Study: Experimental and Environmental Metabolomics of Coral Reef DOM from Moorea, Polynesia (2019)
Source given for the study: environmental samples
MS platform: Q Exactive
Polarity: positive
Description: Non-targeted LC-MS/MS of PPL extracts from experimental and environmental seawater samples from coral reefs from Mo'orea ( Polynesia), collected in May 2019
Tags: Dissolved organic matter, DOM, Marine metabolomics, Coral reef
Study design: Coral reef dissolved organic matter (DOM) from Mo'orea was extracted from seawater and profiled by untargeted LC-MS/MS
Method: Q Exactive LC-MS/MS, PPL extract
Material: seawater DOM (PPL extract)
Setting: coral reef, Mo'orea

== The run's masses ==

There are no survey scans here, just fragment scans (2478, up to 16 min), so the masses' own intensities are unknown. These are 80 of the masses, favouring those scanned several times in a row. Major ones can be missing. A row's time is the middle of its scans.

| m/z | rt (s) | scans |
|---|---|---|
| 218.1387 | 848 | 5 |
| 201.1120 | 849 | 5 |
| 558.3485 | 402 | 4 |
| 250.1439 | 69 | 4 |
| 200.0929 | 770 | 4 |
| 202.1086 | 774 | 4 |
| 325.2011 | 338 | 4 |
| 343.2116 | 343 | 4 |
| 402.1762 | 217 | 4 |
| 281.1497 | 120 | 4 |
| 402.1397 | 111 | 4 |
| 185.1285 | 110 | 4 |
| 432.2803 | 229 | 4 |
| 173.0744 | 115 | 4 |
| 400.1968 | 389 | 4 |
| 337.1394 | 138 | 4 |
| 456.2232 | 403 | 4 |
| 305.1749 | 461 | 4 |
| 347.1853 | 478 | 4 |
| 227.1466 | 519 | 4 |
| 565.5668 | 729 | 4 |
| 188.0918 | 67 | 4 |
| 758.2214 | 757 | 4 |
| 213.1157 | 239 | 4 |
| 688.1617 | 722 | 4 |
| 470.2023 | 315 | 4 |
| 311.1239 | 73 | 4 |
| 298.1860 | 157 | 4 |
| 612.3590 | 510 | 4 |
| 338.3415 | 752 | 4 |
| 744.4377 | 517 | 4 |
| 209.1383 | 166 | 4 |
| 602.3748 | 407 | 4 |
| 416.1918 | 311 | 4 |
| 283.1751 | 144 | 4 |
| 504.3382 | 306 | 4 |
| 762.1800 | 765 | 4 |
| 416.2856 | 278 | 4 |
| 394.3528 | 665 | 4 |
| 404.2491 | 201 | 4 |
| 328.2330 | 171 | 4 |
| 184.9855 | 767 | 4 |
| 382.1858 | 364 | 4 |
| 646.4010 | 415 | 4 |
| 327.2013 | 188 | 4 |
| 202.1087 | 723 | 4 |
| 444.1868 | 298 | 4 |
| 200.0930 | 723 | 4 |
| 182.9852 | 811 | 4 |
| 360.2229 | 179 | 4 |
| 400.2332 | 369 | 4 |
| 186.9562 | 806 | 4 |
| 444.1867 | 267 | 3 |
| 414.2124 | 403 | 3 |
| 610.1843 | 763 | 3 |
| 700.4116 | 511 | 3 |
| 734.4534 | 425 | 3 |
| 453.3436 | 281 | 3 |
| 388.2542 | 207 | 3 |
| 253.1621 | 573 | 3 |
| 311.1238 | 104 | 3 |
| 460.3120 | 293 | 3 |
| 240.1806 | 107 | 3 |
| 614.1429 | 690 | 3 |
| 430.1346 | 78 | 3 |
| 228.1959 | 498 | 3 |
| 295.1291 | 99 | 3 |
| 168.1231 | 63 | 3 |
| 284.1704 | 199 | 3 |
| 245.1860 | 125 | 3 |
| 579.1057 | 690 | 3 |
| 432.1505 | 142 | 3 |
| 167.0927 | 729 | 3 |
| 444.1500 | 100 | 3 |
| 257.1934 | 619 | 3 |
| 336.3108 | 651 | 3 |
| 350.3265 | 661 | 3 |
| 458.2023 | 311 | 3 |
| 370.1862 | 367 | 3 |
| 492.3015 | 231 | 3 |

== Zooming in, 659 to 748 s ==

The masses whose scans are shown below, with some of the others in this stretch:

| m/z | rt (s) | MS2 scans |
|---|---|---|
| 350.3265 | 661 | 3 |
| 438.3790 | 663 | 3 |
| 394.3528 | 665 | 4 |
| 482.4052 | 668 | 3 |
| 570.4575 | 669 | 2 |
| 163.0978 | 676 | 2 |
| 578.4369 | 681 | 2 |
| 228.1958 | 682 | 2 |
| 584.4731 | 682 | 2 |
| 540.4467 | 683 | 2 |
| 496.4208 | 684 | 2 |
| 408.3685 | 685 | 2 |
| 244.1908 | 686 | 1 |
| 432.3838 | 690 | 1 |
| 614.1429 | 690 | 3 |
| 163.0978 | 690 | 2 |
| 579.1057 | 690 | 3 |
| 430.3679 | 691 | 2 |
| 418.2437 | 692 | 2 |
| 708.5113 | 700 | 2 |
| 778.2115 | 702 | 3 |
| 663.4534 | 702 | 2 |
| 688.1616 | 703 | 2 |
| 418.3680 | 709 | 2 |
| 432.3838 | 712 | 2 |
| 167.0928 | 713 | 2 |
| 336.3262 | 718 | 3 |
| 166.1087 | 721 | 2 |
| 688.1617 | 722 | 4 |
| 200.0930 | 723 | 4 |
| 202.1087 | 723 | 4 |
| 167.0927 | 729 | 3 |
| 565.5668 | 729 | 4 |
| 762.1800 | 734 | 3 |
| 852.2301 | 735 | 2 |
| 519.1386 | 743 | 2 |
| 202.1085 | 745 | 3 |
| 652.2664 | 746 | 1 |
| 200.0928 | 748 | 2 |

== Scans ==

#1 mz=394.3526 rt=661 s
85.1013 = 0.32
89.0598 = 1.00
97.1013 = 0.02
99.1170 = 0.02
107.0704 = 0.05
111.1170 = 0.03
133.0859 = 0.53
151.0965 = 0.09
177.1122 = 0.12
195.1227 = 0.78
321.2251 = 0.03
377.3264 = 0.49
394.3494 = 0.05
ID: C21H48NO5+; most likely C21H44O5 as [M+NH4]+. No structure assigned. Likely class: Organooxygen compounds.
Peak assignments:
  394.3494: precursor
  377.3264: C21H45O5+ (NH3 lost)
  195.1227: C8H19O5+ (C13H29N lost)
  151.0965: C6H15O4+
  107.0704: C4H11O3+
  85.1013: C6H13+
Structure candidates for C21H44O5 [M+NH4]+, most likely first:
  2-[2-[2-(2-tridecoxyethoxy)ethoxy]ethoxy]ethanol, CCCCCCCCCCCCCOCCOCCOCCOCCO 13%
  2-[2-[2-(2-tridecan-7-yloxyethoxy)ethoxy]ethoxy]ethanol, CCCCCCC(CCCCCC)OCCOCCOCCOCCO 6%
  CCCCCCCCCCCC(C)OCCOCCOCCOCCO (in silico) 4%
  none of these 77%

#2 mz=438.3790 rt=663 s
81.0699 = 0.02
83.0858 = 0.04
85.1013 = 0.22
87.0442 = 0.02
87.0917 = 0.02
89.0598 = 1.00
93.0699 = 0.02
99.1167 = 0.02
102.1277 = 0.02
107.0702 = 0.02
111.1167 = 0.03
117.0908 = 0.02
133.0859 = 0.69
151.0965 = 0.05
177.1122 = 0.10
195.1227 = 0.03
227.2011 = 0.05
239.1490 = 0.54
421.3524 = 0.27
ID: C23H52NO6+; most likely C23H48O6 as [M+NH4]+. No structure assigned. Likely class: Organooxygen compounds.
Peak assignments:
  421.3524: C23H49O6+ (NH3 lost)
  239.1490: C10H23O6+ (C13H29N lost)
  227.2011: C14H27O2+
  151.0965: C6H15O4+
  85.1013: C6H13+

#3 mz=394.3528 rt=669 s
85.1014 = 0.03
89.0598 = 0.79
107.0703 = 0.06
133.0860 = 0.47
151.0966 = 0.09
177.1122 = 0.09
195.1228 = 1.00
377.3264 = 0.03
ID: C21H48NO5+; most likely C21H44O5 as [M+NH4]+. No structure assigned. Likely class: Organooxygen compounds.
Peak assignments:
  195.1228: C8H19O5+ (C13H29N lost)
  151.0966: C6H15O4+
  107.0703: C4H11O3+
Structure candidates for C21H44O5 [M+NH4]+, most likely first:
  2-[2-[2-(2-tridecoxyethoxy)ethoxy]ethoxy]ethanol, CCCCCCCCCCCCCOCCOCCOCCOCCO 13%
  2-[2-[2-(2-tridecan-7-yloxyethoxy)ethoxy]ethoxy]ethanol, CCCCCCC(CCCCCC)OCCOCCOCCOCCO 6%
  CCCCCCCCCCCC(C)OCCOCCOCCOCCO (in silico) 4%
  none of these 77%

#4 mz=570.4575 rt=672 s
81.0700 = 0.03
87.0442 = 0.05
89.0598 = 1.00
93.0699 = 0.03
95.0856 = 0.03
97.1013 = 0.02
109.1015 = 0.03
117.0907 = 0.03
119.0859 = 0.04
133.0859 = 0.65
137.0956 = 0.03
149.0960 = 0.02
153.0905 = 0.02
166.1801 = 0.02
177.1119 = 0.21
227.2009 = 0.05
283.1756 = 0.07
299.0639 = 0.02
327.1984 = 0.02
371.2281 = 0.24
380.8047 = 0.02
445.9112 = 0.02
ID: C29H64NO9+; most likely C29H60O9 as [M+NH4]+. No structure assigned. Likely class: Organooxygen compounds.
Peak assignments:
  371.2281: C16H35O9+ (C13H29N lost)
  283.1756: C12H27O7+
  227.2009: C14H27O2+
  177.1119: C8H17O4+
  133.0859: C6H13O3+
  119.0859: C9H11+
  89.0598: C4H9O2+
  87.0442: C4H7O2+
Structure candidates for C29H60O9 [M+NH4]+, most likely first:
  CCCCCCCCCCCC(C)OCCOCCOCCOCCOCCOCCOCCOCCO 26%
  CCCCCCCCCCCCCOCCOCCOCCOCCOCCOCCOCCOCCO 14%
  CCCCCCCCCCC(CC)OCCOCCOCCOCCOCCOCCOCCOCCO (in silico) 4%
  CCCCCCC(CCCCCC)OCCOCCOCCOCCOCCOCCOCCOCCO (in silico) 3%
  none of these 53%

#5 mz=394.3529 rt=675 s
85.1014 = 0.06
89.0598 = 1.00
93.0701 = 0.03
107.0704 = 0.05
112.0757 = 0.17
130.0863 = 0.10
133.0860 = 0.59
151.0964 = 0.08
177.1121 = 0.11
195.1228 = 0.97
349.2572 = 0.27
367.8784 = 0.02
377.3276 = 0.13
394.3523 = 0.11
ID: C21H48NO5+; most likely C21H44O5 as [M+NH4]+. No structure assigned. Likely class: Organooxygen compounds.
Peak assignments:
  394.3523: precursor
  377.3276: C21H45O5+ (NH3 lost)
  195.1228: C8H19O5+ (C13H29N lost)
  151.0964: C6H15O4+
  107.0704: C4H11O3+
  85.1014: C6H13+
Structure candidates for C21H44O5 [M+NH4]+, most likely first:
  2-[2-[2-(2-tridecoxyethoxy)ethoxy]ethoxy]ethanol, CCCCCCCCCCCCCOCCOCCOCCOCCO 13%
  2-[2-[2-(2-tridecan-7-yloxyethoxy)ethoxy]ethoxy]ethanol, CCCCCCC(CCCCCC)OCCOCCOCCOCCO 6%
  CCCCCCCCCCCC(C)OCCOCCOCCOCCO (in silico) 4%
  none of these 77%

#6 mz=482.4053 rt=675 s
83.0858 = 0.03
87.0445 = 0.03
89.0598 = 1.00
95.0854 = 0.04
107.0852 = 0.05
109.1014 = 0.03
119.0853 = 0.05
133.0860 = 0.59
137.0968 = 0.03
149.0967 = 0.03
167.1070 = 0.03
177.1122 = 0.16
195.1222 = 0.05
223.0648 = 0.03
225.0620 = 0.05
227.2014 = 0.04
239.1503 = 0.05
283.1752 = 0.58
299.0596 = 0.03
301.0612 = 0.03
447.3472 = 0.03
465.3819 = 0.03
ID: C25H56NO7+; most likely C25H52O7 as [M+NH4]+. No structure assigned. Likely class: Organooxygen compounds.
Peak assignments:
  283.1752: C12H27O7+ (C13H29N lost)
  195.1222: C8H19O5+
  119.0853: C9H11+
  107.0852: C8H11+
  95.0854: C7H11+
Structure candidates for C25H52O7 [M+NH4]+, most likely first:
  CCCCCCCCCCCCCOCCOCCOCCOCCOCCOCCO 28%
  CCCCCCCCCCCC(C)OCCOCCOCCOCCOCCOCCO (in silico) 6%
  none of these 66%

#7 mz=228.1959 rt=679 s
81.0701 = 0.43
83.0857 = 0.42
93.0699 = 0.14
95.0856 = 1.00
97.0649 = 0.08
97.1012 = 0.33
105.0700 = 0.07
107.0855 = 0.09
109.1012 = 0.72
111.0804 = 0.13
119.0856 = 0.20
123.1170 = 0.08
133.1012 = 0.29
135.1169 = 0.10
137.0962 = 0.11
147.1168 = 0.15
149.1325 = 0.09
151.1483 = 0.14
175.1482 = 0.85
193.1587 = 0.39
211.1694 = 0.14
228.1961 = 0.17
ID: Composition C13H26NO2+; not identified further. Likely class: Fatty Acyls.
Peak assignments:
  228.1961: precursor
  211.1694: C13H23O2+ (NH3 lost)
  193.1587: C13H21O+ (H2O + NH3 lost)
  175.1482: C13H19+ (2 H2O + NH3 lost)
  151.1483: C11H19+ (C2H7NO2 lost)
  149.1325: C11H17+
  147.1168: C11H15+
  135.1169: C10H15+
  133.1012: C10H13+
  123.1170: C9H15+ (C4H11NO2 lost)
  119.0856: C9H11+
  111.0804: C7H11O+ (C6H15NO lost)
  109.1012: C8H13+ (C5H13NO2 lost)
  107.0855: C8H11+
  105.0700: C8H9+
  97.1012: C7H13+ (C6H13NO2 lost)
  97.0649: C6H9O+ (C7H17NO lost)
  95.0856: C7H11+ (C6H15NO2 lost)
  93.0699: C7H9+
  83.0857: C6H11+ (C7H15NO2 lost)
  81.0701: C6H9+ (C7H17NO2 lost)

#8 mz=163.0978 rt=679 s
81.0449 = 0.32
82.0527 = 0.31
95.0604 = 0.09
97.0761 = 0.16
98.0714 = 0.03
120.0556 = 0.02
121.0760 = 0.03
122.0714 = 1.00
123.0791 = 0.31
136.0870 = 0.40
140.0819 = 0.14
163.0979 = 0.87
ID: Composition C8H11N4+; not identified further.
Peak assignments:
  163.0979: precursor
  136.0870: C7H10N3+ (HCN lost)
  123.0791: C6H9N3+•
  122.0714: C6H8N3+ (C2H3N lost)
  97.0761: C5H9N2+ (C3H2N2 lost)
  95.0604: C5H7N2+ (C3H4N2 lost)
  81.0449: C4H5N2+ (C4H6N2 lost)

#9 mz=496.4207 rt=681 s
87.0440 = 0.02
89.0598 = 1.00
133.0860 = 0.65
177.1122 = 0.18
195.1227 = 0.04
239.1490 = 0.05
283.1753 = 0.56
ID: C26H58NO7+; most likely C26H54O7 as [M+NH4]+. No structure assigned. Likely class: Organooxygen compounds.
Peak assignments:
  283.1753: C12H27O7+
  239.1490: C10H23O6+
  195.1227: C8H19O5+

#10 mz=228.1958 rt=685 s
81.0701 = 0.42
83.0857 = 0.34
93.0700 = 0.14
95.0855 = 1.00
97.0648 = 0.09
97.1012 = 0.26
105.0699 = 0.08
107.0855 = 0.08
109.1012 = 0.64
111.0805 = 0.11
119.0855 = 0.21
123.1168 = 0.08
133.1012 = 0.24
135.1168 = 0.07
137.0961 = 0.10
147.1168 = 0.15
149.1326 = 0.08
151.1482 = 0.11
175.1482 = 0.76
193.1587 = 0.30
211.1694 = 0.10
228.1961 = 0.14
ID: Composition C13H26NO2+; not identified further. Likely class: Fatty Acyls.
Peak assignments:
  228.1961: precursor
  211.1694: C13H23O2+ (NH3 lost)
  193.1587: C13H21O+ (H2O + NH3 lost)
  175.1482: C13H19+ (2 H2O + NH3 lost)
  151.1482: C11H19+ (C2H7NO2 lost)
  149.1326: C11H17+
  147.1168: C11H15+
  135.1168: C10H15+
  133.1012: C10H13+
  123.1168: C9H15+ (C4H11NO2 lost)
  119.0855: C9H11+
  111.0805: C7H11O+ (C6H15NO lost)
  109.1012: C8H13+ (C5H13NO2 lost)
  107.0855: C8H11+
  105.0699: C8H9+
  97.1012: C7H13+ (C6H13NO2 lost)
  97.0648: C6H9O+ (C7H17NO lost)
  95.0855: C7H11+ (C6H15NO2 lost)
  93.0700: C7H9+
  83.0857: C6H11+ (C7H15NO2 lost)
  81.0701: C6H9+ (C7H17NO2 lost)

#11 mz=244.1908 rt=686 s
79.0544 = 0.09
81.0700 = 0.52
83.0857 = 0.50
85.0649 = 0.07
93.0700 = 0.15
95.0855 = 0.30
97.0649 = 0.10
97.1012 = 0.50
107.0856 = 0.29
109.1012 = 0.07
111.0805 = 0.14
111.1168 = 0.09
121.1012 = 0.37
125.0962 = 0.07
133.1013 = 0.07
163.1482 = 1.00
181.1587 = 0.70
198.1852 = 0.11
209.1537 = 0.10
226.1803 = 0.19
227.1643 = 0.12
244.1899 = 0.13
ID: Composition C13H26NO3+; not identified further.
Peak assignments:
  244.1899: precursor
  227.1643: C13H23O3+ (NH3 lost)
  226.1803: C13H24NO2+ (H2O lost)
  209.1537: C13H21O2+ (H2O + NH3 lost)
  198.1852: C12H24NO+ (CH2O2 lost)
  181.1587: C12H21O+ (CH5NO2 lost)
  163.1482: C12H19+
  133.1013: C10H13+
  125.0962: C8H13O+ (C5H13NO2 lost)
  121.1012: C9H13+
  111.1168: C8H15+ (C5H11NO3 lost)
  111.0805: C7H11O+ (C6H15NO2 lost)
  109.1012: C8H13+ (C5H13NO3 lost)
  107.0856: C8H11+
  97.1012: C7H13+ (C6H13NO3 lost)
  97.0649: C6H9O+ (C7H17NO2 lost)
  95.0855: C7H11+ (C6H15NO3 lost)
  93.0700: C7H9+
  85.0649: C5H9O+ (C8H17NO2 lost)
  83.0857: C6H11+ (C7H15NO3 lost)
  81.0700: C6H9+ (C7H17NO3 lost)
  79.0544: C6H7+

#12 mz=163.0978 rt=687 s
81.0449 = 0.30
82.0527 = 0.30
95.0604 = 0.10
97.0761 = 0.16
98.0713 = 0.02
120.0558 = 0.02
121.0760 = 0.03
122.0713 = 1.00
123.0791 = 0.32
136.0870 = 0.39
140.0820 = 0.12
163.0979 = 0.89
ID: Composition C8H11N4+; not identified further.
Peak assignments:
  163.0979: precursor
  136.0870: C7H10N3+ (HCN lost)
  123.0791: C6H9N3+•
  122.0713: C6H8N3+ (C2H3N lost)
  97.0761: C5H9N2+ (C3H2N2 lost)
  95.0604: C5H7N2+ (C3H4N2 lost)
  81.0449: C4H5N2+ (C4H6N2 lost)

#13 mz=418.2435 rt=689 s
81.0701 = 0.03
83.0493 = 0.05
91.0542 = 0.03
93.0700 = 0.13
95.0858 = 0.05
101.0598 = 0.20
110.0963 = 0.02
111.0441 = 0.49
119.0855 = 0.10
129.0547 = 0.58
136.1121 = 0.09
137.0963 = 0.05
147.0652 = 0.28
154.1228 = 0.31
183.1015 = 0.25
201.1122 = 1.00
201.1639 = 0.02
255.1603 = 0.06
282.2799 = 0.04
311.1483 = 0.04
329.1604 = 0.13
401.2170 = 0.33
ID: Composition C20H36NO8+; not identified further.
Peak assignments:
  401.2170: C20H33O8+ (NH3 lost)
  329.1604: C16H25O7+ (C4H11NO lost)
  201.1122: C10H17O4+
  183.1015: C10H15O3+
  154.1228: C9H16NO+
  147.0652: C6H11O4+
  137.0963: C9H13O+
  129.0547: C6H9O3+
  119.0855: C9H11+
  111.0441: C6H7O2+
  101.0598: C5H9O2+
  95.0858: C7H11+
  93.0700: C7H9+
  83.0493: C5H7O+

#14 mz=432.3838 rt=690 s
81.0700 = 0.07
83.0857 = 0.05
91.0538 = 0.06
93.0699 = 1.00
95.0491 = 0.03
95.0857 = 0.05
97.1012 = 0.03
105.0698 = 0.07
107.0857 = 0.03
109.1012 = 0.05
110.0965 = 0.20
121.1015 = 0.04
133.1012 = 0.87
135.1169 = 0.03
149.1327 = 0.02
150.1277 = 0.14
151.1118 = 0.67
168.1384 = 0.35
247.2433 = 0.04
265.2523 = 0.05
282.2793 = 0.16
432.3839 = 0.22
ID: C28H50NO2+; most likely C28H49NO2 as [M+H]+. No structure assigned.
Peak assignments:
  432.3839: precursor
  282.2793: C18H36NO+ (C10H14O lost)
  265.2523: C18H33O+ (C10H17NO lost)
  168.1384: C10H18NO+
  151.1118: C10H15O+
  150.1277: C10H16N+
  133.1012: C10H13+
  110.0965: C7H12N+
  109.1012: C8H13+
  105.0698: C8H9+
  95.0857: C7H11+
  93.0699: C7H9+
  91.0538: C7H7+
  83.0857: C6H11+
  81.0700: C6H9+

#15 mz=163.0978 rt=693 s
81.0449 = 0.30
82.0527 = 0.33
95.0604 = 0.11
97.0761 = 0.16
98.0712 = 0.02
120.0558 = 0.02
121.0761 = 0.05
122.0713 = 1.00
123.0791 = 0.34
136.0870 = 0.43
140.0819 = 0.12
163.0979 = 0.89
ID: Composition C8H11N4+; not identified further.
Peak assignments:
  163.0979: precursor
  136.0870: C7H10N3+ (HCN lost)
  123.0791: C6H9N3+•
  122.0713: C6H8N3+ (C2H3N lost)
  121.0761: C7H9N2+ (CH2N2 lost)
  97.0761: C5H9N2+ (C3H2N2 lost)
  95.0604: C5H7N2+ (C3H4N2 lost)
  81.0449: C4H5N2+ (C4H6N2 lost)

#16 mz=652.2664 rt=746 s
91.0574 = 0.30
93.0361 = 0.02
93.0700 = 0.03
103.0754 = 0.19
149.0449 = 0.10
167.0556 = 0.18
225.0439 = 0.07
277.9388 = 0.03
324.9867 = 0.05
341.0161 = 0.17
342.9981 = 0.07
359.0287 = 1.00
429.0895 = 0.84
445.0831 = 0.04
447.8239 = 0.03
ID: Small ions: 149.0449 C5H9O5+, 103.0754 C5H11O2+.

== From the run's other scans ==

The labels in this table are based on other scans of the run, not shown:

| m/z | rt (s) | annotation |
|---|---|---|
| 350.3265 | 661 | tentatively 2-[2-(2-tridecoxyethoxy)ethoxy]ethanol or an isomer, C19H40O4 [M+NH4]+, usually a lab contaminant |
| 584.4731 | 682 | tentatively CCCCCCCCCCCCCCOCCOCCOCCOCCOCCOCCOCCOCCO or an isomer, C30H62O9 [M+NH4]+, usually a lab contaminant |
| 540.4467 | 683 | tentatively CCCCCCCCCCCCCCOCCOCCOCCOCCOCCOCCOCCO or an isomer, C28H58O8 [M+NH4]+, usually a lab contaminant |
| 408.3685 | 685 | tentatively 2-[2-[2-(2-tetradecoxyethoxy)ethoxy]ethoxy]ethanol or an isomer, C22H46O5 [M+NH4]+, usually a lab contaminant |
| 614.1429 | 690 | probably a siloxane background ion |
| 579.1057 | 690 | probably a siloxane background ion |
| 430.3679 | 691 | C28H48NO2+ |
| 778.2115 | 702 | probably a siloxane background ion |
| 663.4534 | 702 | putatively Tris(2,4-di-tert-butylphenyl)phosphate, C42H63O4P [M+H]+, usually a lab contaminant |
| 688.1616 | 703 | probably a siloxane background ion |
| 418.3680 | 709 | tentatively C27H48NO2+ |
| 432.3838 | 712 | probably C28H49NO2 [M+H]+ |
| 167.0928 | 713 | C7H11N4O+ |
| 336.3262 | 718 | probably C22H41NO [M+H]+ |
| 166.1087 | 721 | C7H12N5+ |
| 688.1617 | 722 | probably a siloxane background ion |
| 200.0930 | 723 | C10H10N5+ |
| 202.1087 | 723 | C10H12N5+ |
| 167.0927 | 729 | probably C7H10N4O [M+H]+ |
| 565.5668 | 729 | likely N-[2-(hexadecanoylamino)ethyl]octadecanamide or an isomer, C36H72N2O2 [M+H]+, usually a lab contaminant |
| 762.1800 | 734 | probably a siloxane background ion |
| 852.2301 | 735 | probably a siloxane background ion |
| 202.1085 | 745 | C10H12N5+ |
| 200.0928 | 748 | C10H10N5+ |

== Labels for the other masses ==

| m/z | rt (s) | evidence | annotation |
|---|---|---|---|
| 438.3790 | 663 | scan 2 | probably C23H48O6 [M+NH4]+, in a PEG-type series, so probably a contaminant |
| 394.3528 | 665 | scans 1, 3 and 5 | probably C21H44O5 [M+NH4]+, in a PEG-type series, so probably a contaminant |
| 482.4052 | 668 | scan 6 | probably C25H52O7 [M+NH4]+, in a PEG-type series, so probably a contaminant |
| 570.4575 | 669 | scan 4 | probably C29H60O9 [M+NH4]+, in a PEG-type series, so probably a contaminant |
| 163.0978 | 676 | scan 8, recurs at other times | C8H11N4+ (perhaps background, or a peak's tail) |
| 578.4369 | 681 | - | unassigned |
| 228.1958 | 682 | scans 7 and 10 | C13H26NO2+ |
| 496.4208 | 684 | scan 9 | probably C26H54O7 [M+NH4]+, in a PEG-type series, so probably a contaminant |
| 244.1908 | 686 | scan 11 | C13H26NO3+ |
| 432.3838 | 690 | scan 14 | probably C28H49NO2 [M+H]+ |
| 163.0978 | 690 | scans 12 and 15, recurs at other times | C8H11N4+ (perhaps background, or a peak's tail) |
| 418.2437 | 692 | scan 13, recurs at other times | C20H36NO8+ (perhaps background, or a peak's tail) |
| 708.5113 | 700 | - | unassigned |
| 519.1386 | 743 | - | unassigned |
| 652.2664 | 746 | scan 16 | unassigned |